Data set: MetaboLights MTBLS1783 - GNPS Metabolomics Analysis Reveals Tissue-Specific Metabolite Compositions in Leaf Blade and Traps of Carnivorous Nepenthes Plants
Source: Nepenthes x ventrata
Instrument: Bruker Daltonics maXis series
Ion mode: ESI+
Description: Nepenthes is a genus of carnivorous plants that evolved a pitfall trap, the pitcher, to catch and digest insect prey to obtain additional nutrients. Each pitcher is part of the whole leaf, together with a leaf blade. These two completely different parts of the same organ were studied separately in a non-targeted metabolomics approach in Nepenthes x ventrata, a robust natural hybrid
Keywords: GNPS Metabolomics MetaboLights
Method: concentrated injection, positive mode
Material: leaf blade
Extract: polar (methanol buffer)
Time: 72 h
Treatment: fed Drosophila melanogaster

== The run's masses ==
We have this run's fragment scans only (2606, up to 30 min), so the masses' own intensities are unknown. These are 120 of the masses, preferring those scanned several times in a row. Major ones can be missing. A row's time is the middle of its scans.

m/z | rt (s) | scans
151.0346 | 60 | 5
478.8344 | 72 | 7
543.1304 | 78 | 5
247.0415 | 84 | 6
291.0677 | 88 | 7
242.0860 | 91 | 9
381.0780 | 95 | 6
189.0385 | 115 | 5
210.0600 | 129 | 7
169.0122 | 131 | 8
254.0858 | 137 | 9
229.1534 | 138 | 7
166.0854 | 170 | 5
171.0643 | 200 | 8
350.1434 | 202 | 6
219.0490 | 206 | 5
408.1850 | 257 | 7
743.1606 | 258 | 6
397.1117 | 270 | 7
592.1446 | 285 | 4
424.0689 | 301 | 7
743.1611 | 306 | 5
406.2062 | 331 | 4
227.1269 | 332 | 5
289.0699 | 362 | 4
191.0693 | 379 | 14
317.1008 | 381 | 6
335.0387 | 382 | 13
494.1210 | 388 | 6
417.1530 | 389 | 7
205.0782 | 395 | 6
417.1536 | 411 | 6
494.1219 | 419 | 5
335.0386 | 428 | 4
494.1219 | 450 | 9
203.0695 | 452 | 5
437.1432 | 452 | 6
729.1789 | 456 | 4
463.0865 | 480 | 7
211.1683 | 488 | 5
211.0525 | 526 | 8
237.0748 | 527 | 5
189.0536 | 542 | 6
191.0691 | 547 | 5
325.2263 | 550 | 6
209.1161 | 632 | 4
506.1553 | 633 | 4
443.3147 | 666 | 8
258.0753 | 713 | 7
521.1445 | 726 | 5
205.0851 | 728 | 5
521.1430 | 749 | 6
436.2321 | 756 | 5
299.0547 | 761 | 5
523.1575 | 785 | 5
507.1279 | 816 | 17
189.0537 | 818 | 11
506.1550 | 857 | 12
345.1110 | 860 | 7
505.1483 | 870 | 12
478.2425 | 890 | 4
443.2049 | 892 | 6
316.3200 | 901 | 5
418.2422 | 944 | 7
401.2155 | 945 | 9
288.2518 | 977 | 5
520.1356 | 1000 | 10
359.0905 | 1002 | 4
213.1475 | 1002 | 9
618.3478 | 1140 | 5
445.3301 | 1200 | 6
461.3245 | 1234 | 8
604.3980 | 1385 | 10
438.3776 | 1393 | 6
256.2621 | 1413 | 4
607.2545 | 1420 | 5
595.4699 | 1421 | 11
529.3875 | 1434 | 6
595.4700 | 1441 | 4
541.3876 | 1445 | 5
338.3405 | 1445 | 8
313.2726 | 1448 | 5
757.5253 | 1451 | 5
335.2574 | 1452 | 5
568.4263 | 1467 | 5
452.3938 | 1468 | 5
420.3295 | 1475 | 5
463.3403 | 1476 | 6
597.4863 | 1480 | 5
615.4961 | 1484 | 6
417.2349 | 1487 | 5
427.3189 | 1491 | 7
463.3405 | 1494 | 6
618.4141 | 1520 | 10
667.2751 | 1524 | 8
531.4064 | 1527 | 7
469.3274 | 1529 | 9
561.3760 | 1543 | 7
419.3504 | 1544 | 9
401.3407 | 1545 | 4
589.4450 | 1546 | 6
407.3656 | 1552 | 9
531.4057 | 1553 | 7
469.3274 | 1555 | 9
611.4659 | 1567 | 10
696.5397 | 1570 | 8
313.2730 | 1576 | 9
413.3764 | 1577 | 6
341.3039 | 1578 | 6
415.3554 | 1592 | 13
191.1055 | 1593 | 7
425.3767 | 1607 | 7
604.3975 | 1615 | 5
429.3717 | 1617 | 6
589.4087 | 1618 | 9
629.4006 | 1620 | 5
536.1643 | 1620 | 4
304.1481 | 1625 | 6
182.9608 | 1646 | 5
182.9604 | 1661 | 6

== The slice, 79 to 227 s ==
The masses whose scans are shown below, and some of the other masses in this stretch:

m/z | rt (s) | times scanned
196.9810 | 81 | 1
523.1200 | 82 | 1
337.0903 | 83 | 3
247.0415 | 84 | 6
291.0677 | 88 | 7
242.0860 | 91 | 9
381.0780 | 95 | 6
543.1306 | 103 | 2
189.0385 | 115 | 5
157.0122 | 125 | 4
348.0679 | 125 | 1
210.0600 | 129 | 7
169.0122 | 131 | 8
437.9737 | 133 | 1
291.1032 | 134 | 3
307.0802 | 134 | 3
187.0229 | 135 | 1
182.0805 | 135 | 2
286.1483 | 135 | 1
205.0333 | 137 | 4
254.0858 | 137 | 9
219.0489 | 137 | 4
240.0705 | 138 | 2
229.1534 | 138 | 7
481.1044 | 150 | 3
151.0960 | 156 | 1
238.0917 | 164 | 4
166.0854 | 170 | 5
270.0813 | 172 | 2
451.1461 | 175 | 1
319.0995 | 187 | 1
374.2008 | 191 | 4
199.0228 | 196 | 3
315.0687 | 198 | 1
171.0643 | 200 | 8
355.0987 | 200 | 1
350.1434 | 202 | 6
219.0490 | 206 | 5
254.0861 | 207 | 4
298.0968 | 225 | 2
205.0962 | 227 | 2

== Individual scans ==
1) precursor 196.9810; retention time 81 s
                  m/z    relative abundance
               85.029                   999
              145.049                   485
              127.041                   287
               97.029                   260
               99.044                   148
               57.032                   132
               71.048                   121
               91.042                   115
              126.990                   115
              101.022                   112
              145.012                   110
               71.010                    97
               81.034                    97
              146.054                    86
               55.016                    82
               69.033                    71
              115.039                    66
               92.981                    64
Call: No formula scored well. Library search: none.

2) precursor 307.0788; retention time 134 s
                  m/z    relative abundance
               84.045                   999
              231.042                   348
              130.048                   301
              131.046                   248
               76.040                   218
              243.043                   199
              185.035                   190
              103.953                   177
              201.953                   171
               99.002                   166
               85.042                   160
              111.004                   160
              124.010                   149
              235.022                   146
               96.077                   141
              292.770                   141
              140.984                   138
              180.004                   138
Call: Small ions: 84.045 C4H6NO+. Possible markers: 84.045 (glutamate or glutamine fragment). No formula scored well. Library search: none.

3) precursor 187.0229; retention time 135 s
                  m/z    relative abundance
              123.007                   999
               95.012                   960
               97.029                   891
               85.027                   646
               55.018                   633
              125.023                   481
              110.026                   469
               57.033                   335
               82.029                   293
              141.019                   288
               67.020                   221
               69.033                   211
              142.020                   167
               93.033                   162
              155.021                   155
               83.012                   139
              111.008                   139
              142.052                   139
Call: C7H7O6+; most likely C7H6O6 as [M+H]+. No structure assigned.
Annotated peaks: 141.019 C6H5O4+ (loss of CH2O2); 125.023 C6H5O3+ (loss of CH2O3); 111.008 C5H3O3+ (loss of C2H4O3); 97.029 C5H5O2+ (loss of C2H2O4); 95.012 C5H3O2+ (loss of C2H4O4); 85.027 C4H5O2+ (loss of C3H2O4); 83.012 C4H3O2+ (loss of C3H4O4); 69.033 C4H5O+ (loss of C3H2O5); 57.033 C3H5O+ (loss of C4H2O5); 55.018 C3H3O+ (loss of C4H4O5)

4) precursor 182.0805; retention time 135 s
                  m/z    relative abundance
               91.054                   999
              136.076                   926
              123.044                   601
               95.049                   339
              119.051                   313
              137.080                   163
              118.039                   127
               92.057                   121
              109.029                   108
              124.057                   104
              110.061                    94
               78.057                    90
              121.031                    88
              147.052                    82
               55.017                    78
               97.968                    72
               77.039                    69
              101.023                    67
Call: Likely Tyrosine, NC(Cc1ccc(O)cc1)C(=O)O (C9H11NO3, [M+H]+). Likely class: Carboxylic acids and derivatives. A better scan would help confirm this.
Annotated peaks: 136.076 C8H10NO+ tyrosine immonium; 123.044 C7H7O2+ (loss of C2H5NO); 101.023 C4H5O3+ (loss of C5H7N); 95.049 C6H7O+ (loss of C3H5NO2); 91.054 C7H7+ benzyl/tropylium; 77.039 C6H5+ phenyl; 55.017 C3H3O+ (loss of C6H9NO2)
Structure candidates for C9H11NO3 [M+H]+, most likely first: Tyrosine, NC(Cc1ccc(O)cc1)C(=O)O, p=71%; other, p=29%

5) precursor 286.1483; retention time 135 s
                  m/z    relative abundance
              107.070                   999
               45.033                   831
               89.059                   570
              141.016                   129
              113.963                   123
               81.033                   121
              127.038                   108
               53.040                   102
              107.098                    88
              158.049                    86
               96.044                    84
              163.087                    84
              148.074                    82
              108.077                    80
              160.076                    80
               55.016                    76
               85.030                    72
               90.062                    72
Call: Ion formula probably C10H24NO8+.
Annotated peaks: 127.038 C6H7O3+; 107.070 C4H11O3+ (loss of C6H13NO5); 89.059 C4H9O2+ (loss of C6H15NO6); 81.033 C5H5O+; 45.033 C2H5O+

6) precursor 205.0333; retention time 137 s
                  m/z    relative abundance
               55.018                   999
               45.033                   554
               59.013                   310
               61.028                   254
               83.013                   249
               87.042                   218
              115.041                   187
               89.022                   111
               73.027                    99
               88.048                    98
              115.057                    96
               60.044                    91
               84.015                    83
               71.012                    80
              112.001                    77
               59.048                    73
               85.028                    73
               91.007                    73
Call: C7H9O7+; most likely C7H8O7 as [M+H]+. No structure assigned. A better scan would help confirm this.
Annotated peaks: 85.028 C4H5O2+ (loss of C3H4O5); 83.013 C4H3O2+ (loss of C3H6O5); 73.027 C3H5O2+ (loss of C4H4O5); 71.012 C3H3O2+ (loss of C4H6O5); 61.028 C2H5O2+ (loss of C5H4O5); 59.013 C2H3O2+ (loss of C5H6O5); 55.018 C3H3O+ (loss of C4H6O6); 45.033 C2H5O+ (loss of C5H4O6)

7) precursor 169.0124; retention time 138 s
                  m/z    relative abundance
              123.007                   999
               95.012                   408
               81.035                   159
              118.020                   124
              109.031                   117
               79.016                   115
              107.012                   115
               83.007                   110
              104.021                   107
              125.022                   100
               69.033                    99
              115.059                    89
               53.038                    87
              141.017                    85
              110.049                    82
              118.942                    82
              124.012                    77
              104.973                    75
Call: Appears at about the same time as scan 3, and the two masses fit one molecule, C7H6O6, as [M+H]+ there and [M+H-H2O]+ here. That would make the ion C7H5O5+.
Annotated peaks: 125.022 C6H5O3+ (loss of CO2); 95.012 C5H3O2+ (loss of C2H2O3); 69.033 C4H5O+ (loss of C3O4); 53.038 C4H5+ (loss of C3O5)

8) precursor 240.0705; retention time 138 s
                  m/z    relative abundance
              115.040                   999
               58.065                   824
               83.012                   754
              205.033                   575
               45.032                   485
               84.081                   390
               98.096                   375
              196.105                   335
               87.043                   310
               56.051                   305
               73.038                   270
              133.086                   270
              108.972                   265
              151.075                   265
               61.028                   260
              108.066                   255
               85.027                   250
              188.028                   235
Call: Neutral losses: H2O + NH3 to 205.033. Small ions: 108.066 C3H10NO3+, 98.096 C6H12N+, 84.081 C5H10N+, 61.028 C2H5O2+, 58.065 C3H8N+. Possible markers: 84.081 (lysine or pipecolate immonium). No formula scored well. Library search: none.

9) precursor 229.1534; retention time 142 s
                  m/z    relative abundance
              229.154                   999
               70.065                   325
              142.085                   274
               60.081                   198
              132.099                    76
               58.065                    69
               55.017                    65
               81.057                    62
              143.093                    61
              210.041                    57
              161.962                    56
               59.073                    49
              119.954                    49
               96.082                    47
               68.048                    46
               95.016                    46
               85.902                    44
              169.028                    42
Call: Ion formula probably C11H21N2O3+.
Annotated peaks: 229.154 C11H21N2O3+ precursor; 142.085 C7H12NO2+ (loss of C4H9NO); 70.065 C4H8N+ (loss of C7H13NO3); 60.081 C3H10N+ (loss of C8H11NO3); 58.065 C3H8N+ (loss of C8H13NO3); 55.017 C3H3O+ (loss of C8H18N2O2)
Structure candidates for C11H20N2O3 [M+H]+, most likely first: Tmap, CC(C(=O)N1CCCC1C(=O)[O-])[N+](C)(C)C, p=7%; Pro-ile, CCC(C)C(NC(=O)C1CCCN1)C(=O)O, p=6%; other, p=87%

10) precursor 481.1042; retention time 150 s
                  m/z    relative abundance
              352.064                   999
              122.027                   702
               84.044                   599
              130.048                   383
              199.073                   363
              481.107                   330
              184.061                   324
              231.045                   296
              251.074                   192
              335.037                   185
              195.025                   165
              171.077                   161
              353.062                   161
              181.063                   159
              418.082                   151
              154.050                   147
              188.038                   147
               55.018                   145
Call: Neutral losses: C5H7NO3 to 352.064. Small ions: 154.050 C7H8NO3+, 84.044 C4H6NO+, 55.018 C3H3O+. Possible markers: 84.044 (glutamate or glutamine fragment). No formula scored well. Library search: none.

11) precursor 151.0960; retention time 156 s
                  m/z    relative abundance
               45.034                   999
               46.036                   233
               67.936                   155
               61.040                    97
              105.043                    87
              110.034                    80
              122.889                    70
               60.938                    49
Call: C6H15O4+; most likely C6H14O4 as [M+H]+. No structure assigned. A better scan would help confirm this.
Annotated peaks: 45.034 C2H5O+ (loss of C4H10O3)
Structure candidates for C6H14O4 [M+H]+, most likely first: Triethylene glycol, OCCOCCOCCO, p=34%; other, p=66%

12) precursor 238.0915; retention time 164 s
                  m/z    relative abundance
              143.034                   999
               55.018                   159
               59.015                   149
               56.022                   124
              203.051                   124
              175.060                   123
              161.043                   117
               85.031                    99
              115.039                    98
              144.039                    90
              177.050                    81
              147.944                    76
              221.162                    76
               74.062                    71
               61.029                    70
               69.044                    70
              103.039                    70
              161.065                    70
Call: C8H16NO7+; most likely C8H12O7 as [M+NH4]+. No structure assigned. A better scan would help confirm this.
Annotated peaks: 175.060 C7H11O5+ (loss of CH5NO2); 143.034 C6H7O4+; 115.039 C5H7O3+ (loss of C3H9NO4); 103.039 C4H7O3+ (loss of C4H9NO4); 61.029 C2H5O2+ (loss of C6H11NO5); 55.018 C3H3O+ (loss of C5H13NO6)

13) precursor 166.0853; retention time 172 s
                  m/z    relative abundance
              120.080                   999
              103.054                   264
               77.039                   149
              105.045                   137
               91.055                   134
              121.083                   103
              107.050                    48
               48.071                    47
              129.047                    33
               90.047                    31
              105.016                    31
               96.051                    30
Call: C9H12NO2+; most likely C9H11NO2 as [M+H]+. No structure assigned. A better scan would help confirm this.
Annotated peaks: 120.080 C8H10N+ (loss of CH2O2); 107.050 C7H7O+ (loss of C2H5NO); 103.054 C8H7+ (loss of CH5NO2); 91.055 C7H7+ (loss of C2H5NO2); 77.039 C6H5+ (loss of C3H7NO2)
Structure candidates for C9H11NO2 [M+H]+, most likely first: Phenylalanine, NC(Cc1ccccc1)C(=O)O, p=35%; other, p=65%

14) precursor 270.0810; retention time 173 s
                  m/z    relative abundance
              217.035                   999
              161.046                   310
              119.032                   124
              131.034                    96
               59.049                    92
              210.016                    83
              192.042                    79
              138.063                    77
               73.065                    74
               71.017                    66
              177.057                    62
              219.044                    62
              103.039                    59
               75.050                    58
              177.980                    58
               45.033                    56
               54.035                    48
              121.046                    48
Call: C8H16NO9+; most likely C8H12O9 as [M+NH4]+. No structure assigned. A better scan would help confirm this.
Annotated peaks: 217.035 C8H9O7+ (loss of 2 H2O + NH3); 131.034 C5H7O4+ (loss of C3H9NO5); 103.039 C4H7O3+ (loss of C4H9NO6); 73.065 C4H9O+ (loss of C4H7NO8); 59.049 C3H7O+; 45.033 C2H5O+

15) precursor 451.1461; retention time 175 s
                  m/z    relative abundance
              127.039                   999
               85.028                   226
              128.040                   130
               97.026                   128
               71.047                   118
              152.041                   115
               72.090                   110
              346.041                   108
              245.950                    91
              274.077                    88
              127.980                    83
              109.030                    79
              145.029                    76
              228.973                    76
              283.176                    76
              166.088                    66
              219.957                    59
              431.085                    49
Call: Small ions: 127.039 C6H7O3+, 85.028 C4H5O2+. No formula scored well. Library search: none.

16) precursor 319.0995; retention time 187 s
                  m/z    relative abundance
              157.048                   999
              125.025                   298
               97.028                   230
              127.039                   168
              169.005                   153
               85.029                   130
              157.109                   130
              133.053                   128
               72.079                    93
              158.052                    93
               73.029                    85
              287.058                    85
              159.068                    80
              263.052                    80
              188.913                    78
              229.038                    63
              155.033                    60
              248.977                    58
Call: Ion formula C13H19O9+; adduct and structure open. A better scan would help confirm this.

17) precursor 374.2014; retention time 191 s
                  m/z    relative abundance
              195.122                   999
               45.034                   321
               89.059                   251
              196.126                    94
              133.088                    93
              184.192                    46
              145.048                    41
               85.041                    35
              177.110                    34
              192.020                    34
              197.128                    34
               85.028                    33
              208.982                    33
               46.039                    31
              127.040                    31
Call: [M+NH4]+ of C14H28O10; a weak lead is OCCOCCOCCOCCOC1OC(CO)C(O)C(O)C1O or something close to it. Likely class: Organooxygen compounds.
Annotated peaks: 195.122 C8H19O5+ (loss of C6H13NO5); 145.048 C6H9O4+; 89.059 C4H9O2+; 45.034 C2H5O+

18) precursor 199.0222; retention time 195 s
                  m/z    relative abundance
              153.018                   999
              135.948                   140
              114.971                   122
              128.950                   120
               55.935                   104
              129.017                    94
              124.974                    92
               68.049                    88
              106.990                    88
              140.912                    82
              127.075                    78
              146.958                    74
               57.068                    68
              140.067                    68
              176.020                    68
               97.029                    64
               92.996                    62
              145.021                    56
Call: Ion formula C8H7O6+; adduct and structure open. A better scan would help confirm this.
Annotated peaks: 153.018 C7H5O4+ (loss of CH2O2); 129.017 C5H5O4+ (loss of C3H2O2); 97.029 C5H5O2+ (loss of C3H2O4)

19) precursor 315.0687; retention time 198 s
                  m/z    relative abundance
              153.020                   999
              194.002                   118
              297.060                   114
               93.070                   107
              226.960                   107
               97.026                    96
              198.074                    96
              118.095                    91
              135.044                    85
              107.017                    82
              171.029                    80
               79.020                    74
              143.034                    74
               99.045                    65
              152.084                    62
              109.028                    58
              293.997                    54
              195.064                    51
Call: Ion formula probably C13H15O9+. Much of the strong signal is not assigned to this ion.

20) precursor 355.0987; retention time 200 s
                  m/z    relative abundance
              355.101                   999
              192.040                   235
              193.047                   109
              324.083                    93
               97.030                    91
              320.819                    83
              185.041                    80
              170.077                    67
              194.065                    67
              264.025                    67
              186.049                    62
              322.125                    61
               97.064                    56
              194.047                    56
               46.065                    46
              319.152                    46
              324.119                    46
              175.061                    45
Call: C14H20NaO9+; most likely C14H20O9 as [M+Na]+. No structure assigned.

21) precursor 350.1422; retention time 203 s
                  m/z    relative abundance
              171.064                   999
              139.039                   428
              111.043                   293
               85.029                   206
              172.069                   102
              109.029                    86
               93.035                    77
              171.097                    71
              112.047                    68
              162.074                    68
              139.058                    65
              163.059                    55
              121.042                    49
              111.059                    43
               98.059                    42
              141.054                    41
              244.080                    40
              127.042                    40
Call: Comes out with scan 20, and the two masses fit one molecule, C14H20O9, as [M+Na]+ there and [M+NH4]+ here. That would make the ion C14H24NO9+.
Annotated peaks: 171.064 C8H11O4+ (loss of C6H13NO5); 163.059 C6H11O5+ (loss of C8H13NO4); 141.054 C7H9O3+; 139.039 C7H7O3+; 111.043 C6H7O2+; 109.029 C6H5O2+; 85.029 C4H5O2+
Structure candidates for C14H20O9 [M+NH4]+, most likely first: Koaburaside, COc1cc(OC2OC(CO)C(O)C(O)C2O)cc(OC)c1O, p=23%; Leonuriside A, COc1cc(O)cc(OC)c1OC1OC(CO)C(O)C(O)C1O, p=10%; COc1ccc(O)c(OC2OC(CO)C(O)C(O)C2O)c1OC, p=5%; other, p=62%

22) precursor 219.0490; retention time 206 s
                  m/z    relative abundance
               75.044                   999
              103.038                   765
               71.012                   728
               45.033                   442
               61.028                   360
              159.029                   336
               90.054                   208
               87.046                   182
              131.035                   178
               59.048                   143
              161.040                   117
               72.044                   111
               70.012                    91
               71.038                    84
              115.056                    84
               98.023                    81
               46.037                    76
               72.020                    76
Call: C8H11O7+; most likely C8H10O7 as [M+H]+. No structure assigned.
Annotated peaks: 159.029 C6H7O5+ (loss of C2H4O2); 103.038 C4H7O3+ (loss of C4H4O4); 75.044 C3H7O2+ (loss of C5H4O5); 71.012 C3H3O2+ (loss of C5H8O5); 61.028 C2H5O2+ (loss of C6H6O5); 59.048 C3H7O+ (loss of C5H4O6); 45.033 C2H5O+ (loss of C6H6O6)

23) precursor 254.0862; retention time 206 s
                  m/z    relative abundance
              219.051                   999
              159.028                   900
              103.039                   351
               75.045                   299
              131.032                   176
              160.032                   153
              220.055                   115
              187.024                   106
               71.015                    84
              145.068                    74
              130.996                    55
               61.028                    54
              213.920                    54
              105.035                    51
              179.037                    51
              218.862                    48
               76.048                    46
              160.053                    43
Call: Ion formula probably C8H16NO8+. A better scan would help confirm this.

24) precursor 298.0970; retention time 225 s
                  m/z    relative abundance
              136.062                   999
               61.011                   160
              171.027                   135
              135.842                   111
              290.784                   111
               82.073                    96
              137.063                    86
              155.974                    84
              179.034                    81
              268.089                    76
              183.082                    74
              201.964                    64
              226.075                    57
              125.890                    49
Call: [M+H]+ of C11H15N5O3S; a weak lead is 5'-methylthioadenosine, CSCC1OC(n2cnc3c(N)ncnc32)C(O)C1O or something close to it.
Annotated peaks: 226.075 C8H12N5OS+ (loss of C3H4O2); 136.062 C5H6N5+ (loss of C6H10O3S); 61.011 C2H5S+
Structure candidates for C11H15N5O3S [M+H]+, most likely first: 5'-methylthioadenosine, CSCC1OC(n2cnc3c(N)ncnc32)C(O)C1O, p=39%; other, p=61%

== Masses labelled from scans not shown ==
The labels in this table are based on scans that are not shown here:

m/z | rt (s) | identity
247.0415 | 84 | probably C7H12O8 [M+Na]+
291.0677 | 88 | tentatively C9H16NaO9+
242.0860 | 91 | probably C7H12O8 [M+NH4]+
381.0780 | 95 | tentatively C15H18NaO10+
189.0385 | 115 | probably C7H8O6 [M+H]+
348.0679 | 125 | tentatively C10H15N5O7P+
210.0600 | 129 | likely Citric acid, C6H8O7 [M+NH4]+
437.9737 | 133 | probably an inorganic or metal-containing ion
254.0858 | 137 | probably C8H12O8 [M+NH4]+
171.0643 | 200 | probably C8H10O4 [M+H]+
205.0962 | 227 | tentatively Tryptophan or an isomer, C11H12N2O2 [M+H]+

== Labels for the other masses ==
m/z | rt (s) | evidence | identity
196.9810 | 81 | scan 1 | unassigned
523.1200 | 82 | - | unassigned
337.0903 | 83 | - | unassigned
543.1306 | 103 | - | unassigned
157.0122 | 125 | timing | probably [M+H-2H2O]+ of the molecule that gives 210.0600 (likely Citric acid)
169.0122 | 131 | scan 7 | probably C7H4O5 [M+H]+
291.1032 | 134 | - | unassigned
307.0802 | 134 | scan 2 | unassigned
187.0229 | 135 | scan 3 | probably C7H6O6 [M+H]+
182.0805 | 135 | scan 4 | likely Tyrosine, C9H11NO3 [M+H]+
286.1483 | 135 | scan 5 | tentatively C10H24NO8+
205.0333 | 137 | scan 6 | probably C7H8O7 [M+H]+
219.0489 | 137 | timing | probably [M+H-H2O]+ of the molecule that gives 254.0858 (C8H12O8)
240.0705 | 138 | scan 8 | unassigned
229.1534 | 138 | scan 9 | tentatively C11H21N2O3+
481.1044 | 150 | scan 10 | unassigned
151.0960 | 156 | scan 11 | probably C6H14O4 [M+H]+
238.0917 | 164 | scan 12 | probably C8H12O7 [M+NH4]+
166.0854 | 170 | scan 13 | probably C9H11NO2 [M+H]+
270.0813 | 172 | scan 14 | probably C8H12O9 [M+NH4]+
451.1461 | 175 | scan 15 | unassigned
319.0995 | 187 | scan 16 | probably C13H19O9+
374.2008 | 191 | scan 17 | tentatively OCCOCCOCCOCCOC1OC(CO)C(O)C(O)C1O or an isomer, C14H28O10 [M+NH4]+, usually a lab contaminant
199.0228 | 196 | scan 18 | probably C8H7O6+
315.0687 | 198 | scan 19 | tentatively C13H15O9+ (the spectrum may be mixed)
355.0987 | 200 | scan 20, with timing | probably [M+Na]+ of the molecule that gives 350.1434 (C14H20O9)
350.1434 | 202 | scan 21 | probably C14H20O9 [M+NH4]+
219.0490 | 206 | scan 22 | probably C8H10O7 [M+H]+
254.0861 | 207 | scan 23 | tentatively C8H16NO8+
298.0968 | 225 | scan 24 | tentatively 5'-methylthioadenosine or an isomer, C11H15N5O3S [M+H]+

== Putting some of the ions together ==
- At 129 s, 2 masses probably come from one molecule, likely Citric acid (C6H8O7): 210.0600 [M+NH4]+ and 157.0122 [M+H-2H2O]+.
- At 137 s, 2 masses probably come from one molecule, C8H12O8: 254.0858 [M+NH4]+ and 219.0489 [M+H-H2O]+.
- At 202 s, 2 masses probably come from one molecule, C14H20O9: 350.1434 [M+NH4]+ and 355.0987 [M+Na]+.